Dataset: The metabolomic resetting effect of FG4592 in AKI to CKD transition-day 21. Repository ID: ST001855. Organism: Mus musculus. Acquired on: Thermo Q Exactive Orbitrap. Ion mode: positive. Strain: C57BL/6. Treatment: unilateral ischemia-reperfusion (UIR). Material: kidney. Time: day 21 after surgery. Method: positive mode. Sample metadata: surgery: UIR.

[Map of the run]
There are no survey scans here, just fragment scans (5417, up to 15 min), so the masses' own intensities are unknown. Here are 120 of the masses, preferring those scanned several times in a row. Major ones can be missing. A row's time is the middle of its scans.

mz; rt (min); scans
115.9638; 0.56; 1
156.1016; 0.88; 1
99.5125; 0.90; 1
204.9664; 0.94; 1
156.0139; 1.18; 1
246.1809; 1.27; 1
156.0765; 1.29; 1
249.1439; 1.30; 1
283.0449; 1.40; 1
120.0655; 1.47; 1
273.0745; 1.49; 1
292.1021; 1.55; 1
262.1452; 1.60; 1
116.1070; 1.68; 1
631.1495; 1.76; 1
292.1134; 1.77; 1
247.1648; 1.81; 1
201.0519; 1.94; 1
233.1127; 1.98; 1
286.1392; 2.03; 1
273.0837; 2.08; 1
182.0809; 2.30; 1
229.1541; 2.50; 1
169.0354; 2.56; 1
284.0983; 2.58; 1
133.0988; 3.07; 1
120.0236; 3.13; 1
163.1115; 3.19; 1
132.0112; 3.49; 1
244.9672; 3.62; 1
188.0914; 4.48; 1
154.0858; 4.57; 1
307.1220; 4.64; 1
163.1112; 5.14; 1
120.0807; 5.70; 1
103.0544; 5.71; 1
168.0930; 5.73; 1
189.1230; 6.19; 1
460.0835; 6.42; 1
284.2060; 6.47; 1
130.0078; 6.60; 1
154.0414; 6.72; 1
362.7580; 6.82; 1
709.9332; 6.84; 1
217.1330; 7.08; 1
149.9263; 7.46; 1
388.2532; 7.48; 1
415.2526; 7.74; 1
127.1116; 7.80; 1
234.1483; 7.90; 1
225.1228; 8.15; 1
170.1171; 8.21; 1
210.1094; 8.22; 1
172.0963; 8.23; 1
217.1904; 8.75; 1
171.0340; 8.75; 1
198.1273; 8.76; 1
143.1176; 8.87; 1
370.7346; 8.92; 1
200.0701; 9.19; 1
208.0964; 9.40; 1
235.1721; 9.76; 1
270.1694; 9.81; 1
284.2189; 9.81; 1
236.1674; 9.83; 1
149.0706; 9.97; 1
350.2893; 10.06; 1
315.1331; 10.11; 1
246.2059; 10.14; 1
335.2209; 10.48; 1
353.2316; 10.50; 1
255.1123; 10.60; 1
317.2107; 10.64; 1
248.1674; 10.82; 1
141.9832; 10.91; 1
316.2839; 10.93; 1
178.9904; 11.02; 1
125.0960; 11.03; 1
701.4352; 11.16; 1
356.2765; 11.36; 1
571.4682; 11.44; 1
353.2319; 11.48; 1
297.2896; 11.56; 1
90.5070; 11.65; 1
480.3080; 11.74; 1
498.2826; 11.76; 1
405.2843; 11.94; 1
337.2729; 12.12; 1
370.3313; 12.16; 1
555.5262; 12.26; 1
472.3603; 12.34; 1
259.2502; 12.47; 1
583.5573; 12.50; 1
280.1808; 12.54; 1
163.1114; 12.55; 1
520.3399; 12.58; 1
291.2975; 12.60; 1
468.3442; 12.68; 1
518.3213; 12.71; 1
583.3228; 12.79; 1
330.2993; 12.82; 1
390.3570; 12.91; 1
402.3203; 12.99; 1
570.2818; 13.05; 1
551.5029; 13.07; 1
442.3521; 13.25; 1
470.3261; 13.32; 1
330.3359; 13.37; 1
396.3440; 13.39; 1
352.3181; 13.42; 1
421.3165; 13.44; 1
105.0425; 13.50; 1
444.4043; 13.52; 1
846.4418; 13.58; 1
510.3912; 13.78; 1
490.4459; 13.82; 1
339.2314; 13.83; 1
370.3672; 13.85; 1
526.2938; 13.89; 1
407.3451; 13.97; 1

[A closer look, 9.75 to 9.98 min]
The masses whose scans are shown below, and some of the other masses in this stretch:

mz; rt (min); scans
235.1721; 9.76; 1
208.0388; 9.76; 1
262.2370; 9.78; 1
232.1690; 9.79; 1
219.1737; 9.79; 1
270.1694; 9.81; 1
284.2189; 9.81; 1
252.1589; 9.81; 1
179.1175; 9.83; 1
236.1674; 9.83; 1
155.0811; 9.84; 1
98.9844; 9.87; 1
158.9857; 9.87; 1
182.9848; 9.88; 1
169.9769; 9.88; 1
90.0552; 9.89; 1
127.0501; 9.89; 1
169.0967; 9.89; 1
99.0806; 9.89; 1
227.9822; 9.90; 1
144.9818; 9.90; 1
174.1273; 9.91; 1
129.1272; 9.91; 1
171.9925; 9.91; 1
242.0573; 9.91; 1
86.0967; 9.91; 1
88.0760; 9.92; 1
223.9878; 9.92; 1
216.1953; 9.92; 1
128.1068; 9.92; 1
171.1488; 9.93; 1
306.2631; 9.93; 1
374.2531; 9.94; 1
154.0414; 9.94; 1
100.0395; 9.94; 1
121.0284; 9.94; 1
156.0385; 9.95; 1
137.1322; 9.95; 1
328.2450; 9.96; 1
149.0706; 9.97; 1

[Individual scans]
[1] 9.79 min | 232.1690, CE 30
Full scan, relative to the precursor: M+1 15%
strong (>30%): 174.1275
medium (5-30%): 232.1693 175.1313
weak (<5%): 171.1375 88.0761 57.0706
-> Ion formula C15H22NO+; adduct and structure open. Estimated probability 0.96.
Peak formulas, by exact mass: 232.1693: C15H22NO+ (precursor); 174.1275: C12H16N+ (loss of C3H6O); 88.0761: C4H10NO+

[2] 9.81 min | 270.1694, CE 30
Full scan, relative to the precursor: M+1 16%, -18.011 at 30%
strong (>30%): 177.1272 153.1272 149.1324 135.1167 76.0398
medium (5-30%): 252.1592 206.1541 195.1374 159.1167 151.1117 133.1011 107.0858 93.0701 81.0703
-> C14H24NO4+; most likely C14H23NO4 as [M+H]+. No structure assigned. Estimated probability 0.71. Likely class: Carboxylic acids and derivatives.
Ranked candidates for C14H23NO4 [M+H]+: 0.12 CCCCCC1C(=O)CCC1CC(=O)NCC(=O)O (in silico); 0.88 none of these
Peak formulas, by exact mass: 252.1592: C14H22NO3+ (loss of H2O); 206.1541: C13H20NO+ (loss of CH2O2 + H2O); 195.1374: C12H19O2+ (loss of C2H5NO2); 177.1272: C12H17O+ (loss of C2H7NO3); 159.1167: C12H15+; 153.1272: C10H17O+; 151.1117: C10H15O+; 149.1324: C11H17+; 135.1167: C10H15+; 133.1011: C10H13+; 107.0858: C8H11+; 93.0701: C7H9+; 81.0703: C6H9+; 76.0398: C2H6NO2+

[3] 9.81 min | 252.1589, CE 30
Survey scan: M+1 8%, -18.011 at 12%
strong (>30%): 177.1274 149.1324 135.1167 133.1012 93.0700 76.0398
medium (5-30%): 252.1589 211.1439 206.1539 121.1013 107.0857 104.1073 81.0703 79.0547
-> Appears at about the same time as scan 2, and together they fit one molecule, C14H23NO4, as [M+H]+ there and [M+H-H2O]+ here. So this ion is probably C14H22NO3+.
Peak formulas, by exact mass: 252.1589: C14H22NO3+ (precursor); 206.1539: C13H20NO+ (loss of CH2O2); 177.1274: C12H17O+ (loss of C2H5NO2); 149.1324: C11H17+; 135.1167: C10H15+; 133.1012: C10H13+; 121.1013: C9H13+; 107.0857: C8H11+; 93.0700: C7H9+; 81.0703: C6H9+; 79.0547: C6H7+; 76.0398: C2H6NO2+

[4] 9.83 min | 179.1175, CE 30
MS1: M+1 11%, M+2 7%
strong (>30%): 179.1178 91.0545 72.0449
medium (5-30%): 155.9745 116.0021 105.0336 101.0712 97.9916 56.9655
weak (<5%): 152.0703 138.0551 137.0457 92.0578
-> Ion formula C10H15N2O+; adduct and structure open. Estimated probability 1.00. Likely class: Benzene and substituted derivatives.
Peak formulas, by exact mass: 179.1178: C10H15N2O+ (precursor); 105.0336: C7H5O+ (loss of C3H10N2); 101.0712: C4H9N2O+ (loss of C6H6); 91.0545: C7H7+ (loss of C3H8N2O); 72.0449: C3H6NO+

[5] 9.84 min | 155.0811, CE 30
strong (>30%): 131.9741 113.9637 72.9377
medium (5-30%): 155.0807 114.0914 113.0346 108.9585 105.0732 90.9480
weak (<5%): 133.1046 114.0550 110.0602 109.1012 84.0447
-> Likely inorganic or metal-containing ion. Estimated probability 0.80. The spectrum may be mixed.

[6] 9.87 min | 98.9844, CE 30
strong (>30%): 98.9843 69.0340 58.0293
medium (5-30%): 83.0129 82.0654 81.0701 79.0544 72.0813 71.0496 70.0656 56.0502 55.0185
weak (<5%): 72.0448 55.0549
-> No confident match or formula. The spectrum may be mixed.

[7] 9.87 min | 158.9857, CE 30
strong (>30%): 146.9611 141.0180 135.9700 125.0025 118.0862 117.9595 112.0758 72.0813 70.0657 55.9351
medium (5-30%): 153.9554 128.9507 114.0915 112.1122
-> Not annotated. The spectrum may be mixed.

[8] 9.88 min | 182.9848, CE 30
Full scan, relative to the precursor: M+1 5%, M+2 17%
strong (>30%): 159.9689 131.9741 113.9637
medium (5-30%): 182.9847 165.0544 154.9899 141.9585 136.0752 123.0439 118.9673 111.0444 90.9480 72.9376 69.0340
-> Likely inorganic or metal-containing ion. Estimated probability 0.80.

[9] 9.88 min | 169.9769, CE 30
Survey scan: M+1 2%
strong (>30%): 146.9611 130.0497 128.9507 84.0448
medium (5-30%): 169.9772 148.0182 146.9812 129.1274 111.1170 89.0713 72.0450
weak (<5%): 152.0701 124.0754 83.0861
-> Probably not a sample metabolite as such: iron adduct ion, FeC4H6N2O2+. Estimated probability 0.97.

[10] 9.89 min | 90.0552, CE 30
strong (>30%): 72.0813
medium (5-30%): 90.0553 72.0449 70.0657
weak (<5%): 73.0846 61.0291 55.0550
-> Ion formula C3H8NO2+; adduct and structure open. Some main peaks are unassigned, so the spectrum may be mixed. The spectrum may be mixed.

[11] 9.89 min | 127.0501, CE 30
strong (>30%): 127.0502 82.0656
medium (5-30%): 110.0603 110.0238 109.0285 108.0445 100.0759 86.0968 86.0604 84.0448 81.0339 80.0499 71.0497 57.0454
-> C5H7N2O2+; most likely C5H6N2O2 as [M+H]+. No structure assigned. The spectrum may be mixed.

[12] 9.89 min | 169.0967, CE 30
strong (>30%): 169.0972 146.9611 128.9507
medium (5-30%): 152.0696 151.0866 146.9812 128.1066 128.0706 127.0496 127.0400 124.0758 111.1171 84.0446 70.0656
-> Best ion formula, uncertain: C8H13N2O2+. Some main peaks are unassigned, so the spectrum may be mixed. The spectrum may be mixed.

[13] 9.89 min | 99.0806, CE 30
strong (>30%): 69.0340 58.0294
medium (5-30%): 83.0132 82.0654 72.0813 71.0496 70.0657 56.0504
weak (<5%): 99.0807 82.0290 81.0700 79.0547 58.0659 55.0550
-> Best ion formula, uncertain: C6H11O+. The spectrum may be mixed.

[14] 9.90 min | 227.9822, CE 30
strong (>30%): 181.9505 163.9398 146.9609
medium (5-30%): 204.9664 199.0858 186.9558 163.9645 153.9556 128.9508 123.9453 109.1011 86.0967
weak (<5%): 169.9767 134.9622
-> Likely inorganic or metal-containing ion. Estimated probability 0.80.

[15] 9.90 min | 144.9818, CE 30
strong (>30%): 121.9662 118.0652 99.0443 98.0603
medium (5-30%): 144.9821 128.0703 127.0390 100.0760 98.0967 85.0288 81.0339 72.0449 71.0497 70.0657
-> Unknown. The spectrum may be mixed.

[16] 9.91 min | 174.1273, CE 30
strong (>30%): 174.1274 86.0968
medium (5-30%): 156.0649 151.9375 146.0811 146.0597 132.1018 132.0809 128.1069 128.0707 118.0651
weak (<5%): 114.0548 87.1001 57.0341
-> Best ion formula, uncertain: C12H16N+. The spectrum may be mixed.

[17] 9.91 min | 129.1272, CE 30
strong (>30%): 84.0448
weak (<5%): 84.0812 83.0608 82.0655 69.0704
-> Best ion formula, uncertain: C8H17O+. Another ion of the same compound would help confirm this. Some main peaks are unassigned, so the spectrum may be mixed. The spectrum may be mixed.

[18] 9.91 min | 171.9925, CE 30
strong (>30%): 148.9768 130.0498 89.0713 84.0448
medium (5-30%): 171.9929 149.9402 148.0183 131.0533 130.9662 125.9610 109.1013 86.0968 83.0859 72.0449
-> No annotation. The spectrum may be mixed.

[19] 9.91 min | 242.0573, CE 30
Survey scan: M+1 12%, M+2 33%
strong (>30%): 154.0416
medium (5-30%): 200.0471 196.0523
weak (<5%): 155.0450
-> C11H13ClNO3+; most likely C11H12ClNO3 as [M+H]+. No structure assigned. Estimated probability 0.99. Likely class: Carboxylic acids and derivatives.
Ranked candidates for C11H12ClNO3 [M+H]+: 0.19 N-acetyl-4-chlorophenylalanine, CC(=O)NC(Cc1ccc(Cl)cc1)C(=O)O; 0.09 2-acetamido-3-(3-chlorophenyl)propanoic acid, CC(=O)NC(Cc1cccc(Cl)c1)C(=O)O; 0.07 2-acetamido-3-(2-chlorophenyl)propanoic acid, CC(=O)NC(Cc1ccccc1Cl)C(=O)O; 0.65 none of these
Peak formulas, by exact mass: 200.0471: C9H11ClNO2+ (loss of C2H2O); 196.0523: C10H11ClNO+ (loss of CH2O2); 154.0416: C8H9ClN+ (loss of C3H4O3)

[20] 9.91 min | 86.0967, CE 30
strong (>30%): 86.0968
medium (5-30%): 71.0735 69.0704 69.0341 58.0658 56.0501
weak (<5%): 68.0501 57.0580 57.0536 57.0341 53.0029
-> C5H12N+; most likely C5H11N as [M+H]+. No structure assigned. Estimated probability 0.78.
Ranked candidates for C5H11N [M+H]+: 0.15 pentan-2-imine, CCCC(C)=N; 0.10 Piperidine, C1CCNCC1; 0.75 none of these
Peak formulas, by exact mass: 86.0968: C5H12N+ (precursor); 69.0704: C5H9+ (loss of NH3); 58.0658: C3H8N+ (loss of C2H4); 56.0501: C3H6N+ (loss of C2H6)

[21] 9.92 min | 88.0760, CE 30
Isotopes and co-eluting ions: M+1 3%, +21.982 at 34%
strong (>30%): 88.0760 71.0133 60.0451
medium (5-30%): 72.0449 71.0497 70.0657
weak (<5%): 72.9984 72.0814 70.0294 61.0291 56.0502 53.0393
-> C4H10NO+; most likely C4H9NO as [M+H]+. No structure assigned. Estimated probability 0.88.
Ranked candidates for C4H9NO [M+H]+: 0.36 N-ethylacetamide, CCNC(C)=O; 0.06 3-methylazetidin-2-ol, CC1CNC1O; 0.06 1-methylazetidin-2-ol, CN1CCC1O; 0.04 2-methylazetidin-2-ol, CC1(O)CCN1; 0.48 none of these
Peak formulas, by exact mass: 88.0760: C4H10NO+ (precursor); 72.0449: C3H6NO+ (loss of CH4); 71.0497: C4H7O+ (loss of NH3); 70.0657: C4H8N+ (loss of H2O); 60.0451: C2H6NO+ (loss of C2H4)

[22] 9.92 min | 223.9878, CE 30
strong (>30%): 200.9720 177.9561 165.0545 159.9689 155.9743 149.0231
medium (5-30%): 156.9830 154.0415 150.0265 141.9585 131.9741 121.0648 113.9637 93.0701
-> Not annotated. The spectrum may be mixed.

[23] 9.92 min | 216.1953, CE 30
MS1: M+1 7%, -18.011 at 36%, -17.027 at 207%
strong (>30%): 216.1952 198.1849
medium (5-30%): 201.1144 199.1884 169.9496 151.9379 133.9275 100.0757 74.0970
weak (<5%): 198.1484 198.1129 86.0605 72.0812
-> C12H26NO2+; most likely C12H25NO2 as [M+H]+. No structure assigned. Estimated probability 0.75.
Peak formulas, by exact mass: 216.1952: C12H26NO2+ (precursor); 198.1849: C12H24NO+ (loss of H2O); 100.0757: C5H10NO+; 74.0970: C4H12N+

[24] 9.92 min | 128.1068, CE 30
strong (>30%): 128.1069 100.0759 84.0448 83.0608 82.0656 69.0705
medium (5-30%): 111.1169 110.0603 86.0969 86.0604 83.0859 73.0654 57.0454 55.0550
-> C7H14NO+; most likely C7H13NO as [M+H]+. No structure assigned. Estimated probability 0.76. The spectrum may be mixed.
Peak formulas, by exact mass: 128.1069: C7H14NO+ (precursor); 100.0759: C5H10NO+ (loss of C2H4); 86.0969: C5H12N+ (loss of C2H2O); 86.0604: C4H8NO+ (loss of C3H6); 84.0448: C4H6NO+ (loss of C3H8); 83.0859: C6H11+ (loss of CH3NO); 82.0656: C5H8N+ (loss of C2H6O); 73.0654: C4H9O+ (loss of C3H5N); 69.0705: C5H9+ (loss of C2H5NO); 55.0550: C4H7+ (loss of C3H7NO)

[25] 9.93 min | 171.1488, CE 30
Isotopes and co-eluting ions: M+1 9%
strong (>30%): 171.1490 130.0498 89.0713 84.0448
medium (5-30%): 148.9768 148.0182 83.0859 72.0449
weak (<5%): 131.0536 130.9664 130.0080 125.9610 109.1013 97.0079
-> Best ion formula, uncertain: C9H19N2O+.

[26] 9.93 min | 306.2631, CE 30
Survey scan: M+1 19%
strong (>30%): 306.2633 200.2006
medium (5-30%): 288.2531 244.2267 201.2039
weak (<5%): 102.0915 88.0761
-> C16H36NO4+; most likely C16H35NO4 as [M+H]+. No structure assigned. Estimated probability 0.98.
Peak formulas, by exact mass: 306.2633: C16H36NO4+ (precursor); 288.2531: C16H34NO3+ (loss of H2O); 244.2267: C14H30NO2+ (loss of C2H6O2); 200.2006: C12H26NO+; 88.0761: C4H10NO+

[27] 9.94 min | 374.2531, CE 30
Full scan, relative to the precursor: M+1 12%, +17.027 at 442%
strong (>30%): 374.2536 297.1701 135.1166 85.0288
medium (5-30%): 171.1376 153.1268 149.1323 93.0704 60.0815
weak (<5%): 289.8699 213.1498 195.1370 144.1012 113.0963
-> acylcarnitine; CAR 12:1;O2; C19H35NO6; [M+H]+. Only the carbons, unsaturation and extra oxygens of the chain are known.
Peak formulas, by exact mass: 374.2536: C19H36NO6+ (precursor); 297.1701: C16H25O5+; 213.1498: C12H21O3+; 171.1376: C10H19O2+; 153.1268: C10H17O+; 149.1323: C11H17+; 135.1166: C10H15+; 113.0963: C7H13O+; 93.0704: C7H9+; 85.0288: C4H5O2+; 60.0815: C3H10N+

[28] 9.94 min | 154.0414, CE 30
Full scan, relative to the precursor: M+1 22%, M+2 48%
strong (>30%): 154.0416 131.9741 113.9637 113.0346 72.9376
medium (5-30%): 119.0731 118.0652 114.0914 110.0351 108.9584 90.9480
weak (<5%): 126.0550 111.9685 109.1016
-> Best ion formula, uncertain: C8H9ClN+. May be an in-source fragment. Some main peaks are unassigned, so the spectrum may be mixed.

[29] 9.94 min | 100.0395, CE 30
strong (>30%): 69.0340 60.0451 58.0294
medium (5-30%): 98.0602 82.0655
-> C4H6NO2+; most likely C4H5NO2 as [M+H]+. No structure assigned. Estimated probability 0.81. The spectrum may be mixed.
Peak formulas, by exact mass: 58.0294: C2H4NO+ (loss of C2H2O)

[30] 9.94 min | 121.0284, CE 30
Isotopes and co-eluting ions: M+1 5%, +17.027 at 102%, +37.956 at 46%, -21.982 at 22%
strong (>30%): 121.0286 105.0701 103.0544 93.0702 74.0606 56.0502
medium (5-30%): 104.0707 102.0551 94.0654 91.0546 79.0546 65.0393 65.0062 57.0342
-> Best ion formula, uncertain: C7H5O2+. This spectrum alone may not be enough to confirm it.

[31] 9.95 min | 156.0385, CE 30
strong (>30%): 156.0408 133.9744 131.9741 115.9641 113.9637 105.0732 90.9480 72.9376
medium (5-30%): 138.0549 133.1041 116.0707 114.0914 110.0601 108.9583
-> Not annotated. The spectrum may be mixed.

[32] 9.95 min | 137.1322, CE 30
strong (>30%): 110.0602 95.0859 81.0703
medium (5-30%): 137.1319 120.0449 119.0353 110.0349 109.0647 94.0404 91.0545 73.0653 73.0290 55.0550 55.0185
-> Ion formula C10H17+; adduct and structure open. The spectrum may be mixed.

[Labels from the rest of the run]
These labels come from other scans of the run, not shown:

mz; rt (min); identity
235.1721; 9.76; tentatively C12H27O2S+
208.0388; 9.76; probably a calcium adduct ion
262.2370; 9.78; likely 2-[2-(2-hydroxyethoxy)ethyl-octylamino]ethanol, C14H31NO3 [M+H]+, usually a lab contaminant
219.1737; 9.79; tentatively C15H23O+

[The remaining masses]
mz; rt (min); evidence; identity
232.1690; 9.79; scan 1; C15H22NO+
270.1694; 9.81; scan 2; probably C14H23NO4 [M+H]+
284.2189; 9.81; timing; probably [M+Na]+ of the molecule that gives 262.2370 (C14H31NO3), usually a lab contaminant
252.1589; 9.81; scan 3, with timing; probably [M+H-H2O]+ of the molecule that gives 270.1694 (C14H23NO4)
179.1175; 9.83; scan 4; C10H15N2O+
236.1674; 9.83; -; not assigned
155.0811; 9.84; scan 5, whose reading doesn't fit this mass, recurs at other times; not assigned (perhaps background, or a peak's tail)
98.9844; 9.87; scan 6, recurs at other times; not assigned (perhaps background, or a peak's tail)
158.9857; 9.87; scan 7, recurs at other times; not assigned (perhaps background, or a peak's tail)
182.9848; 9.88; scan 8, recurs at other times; probably an inorganic or metal-containing ion (perhaps background, or a peak's tail)
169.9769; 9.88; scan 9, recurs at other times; probably an iron adduct ion (perhaps background, or a peak's tail)
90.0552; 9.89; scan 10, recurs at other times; probably C3H8NO2+ (the spectrum may be mixed) (perhaps background, or a peak's tail)
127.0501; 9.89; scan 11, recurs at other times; probably C5H6N2O2 [M+H]+ (the spectrum may be mixed) (perhaps background, or a peak's tail)
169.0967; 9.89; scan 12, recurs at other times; tentatively C8H13N2O2+ (the spectrum may be mixed) (perhaps background, or a peak's tail)
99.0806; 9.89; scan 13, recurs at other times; tentatively C6H11O+ (the spectrum may be mixed) (perhaps background, or a peak's tail)
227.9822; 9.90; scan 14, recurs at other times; probably an inorganic or metal-containing ion (perhaps background, or a peak's tail)
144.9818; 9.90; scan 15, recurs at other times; not assigned (perhaps background, or a peak's tail)
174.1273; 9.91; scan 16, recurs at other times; tentatively C12H16N+ (the spectrum may be mixed) (perhaps background, or a peak's tail)
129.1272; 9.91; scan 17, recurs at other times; tentatively C8H17O+ (the spectrum may be mixed) (perhaps background, or a peak's tail)
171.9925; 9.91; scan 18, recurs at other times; not assigned (perhaps background, or a peak's tail)
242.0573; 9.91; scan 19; probably C11H12ClNO3 [M+H]+
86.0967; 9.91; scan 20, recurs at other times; probably C5H11N [M+H]+ (perhaps background, or a peak's tail)
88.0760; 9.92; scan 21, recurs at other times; probably C4H9NO [M+H]+ (perhaps background, or a peak's tail)
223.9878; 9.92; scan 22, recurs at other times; not assigned (perhaps background, or a peak's tail)
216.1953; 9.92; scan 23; probably C12H25NO2 [M+H]+
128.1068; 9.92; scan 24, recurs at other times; probably C7H13NO [M+H]+ (the spectrum may be mixed) (perhaps background, or a peak's tail)
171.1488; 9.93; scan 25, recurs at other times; tentatively C9H19N2O+ (perhaps background, or a peak's tail)
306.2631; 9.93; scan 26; probably C16H35NO4 [M+H]+
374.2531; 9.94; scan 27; CAR 12:1;O2, C19H35NO6 [M+H]+
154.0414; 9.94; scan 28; tentatively C8H9ClN+ (the spectrum may be mixed)
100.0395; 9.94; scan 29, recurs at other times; probably C4H5NO2 [M+H]+ (the spectrum may be mixed) (perhaps background, or a peak's tail)
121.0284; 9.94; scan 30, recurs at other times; tentatively C7H5O2+ (perhaps background, or a peak's tail)
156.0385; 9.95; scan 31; not assigned
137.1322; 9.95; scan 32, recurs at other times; probably C10H17+ (the spectrum may be mixed) (perhaps background, or a peak's tail)
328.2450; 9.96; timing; probably [M+Na]+ of the molecule that gives 306.2631 (C16H35NO4)
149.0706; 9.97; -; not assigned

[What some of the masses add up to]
- At 9.78 min, 2 masses probably come from one molecule, likely 2-[2-(2-hydroxyethoxy)ethyl-octylamino]ethanol (C14H31NO3), usually a lab contaminant: 262.2370 [M+H]+ and 284.2189 [M+Na]+.
- At 9.81 min, 2 masses probably come from one molecule, C14H23NO4: 270.1694 [M+H]+ and 252.1589 [M+H-H2O]+.
- At 9.93 min, 2 masses probably come from one molecule, C16H35NO4: 306.2631 [M+H]+ and 328.2450 [M+Na]+.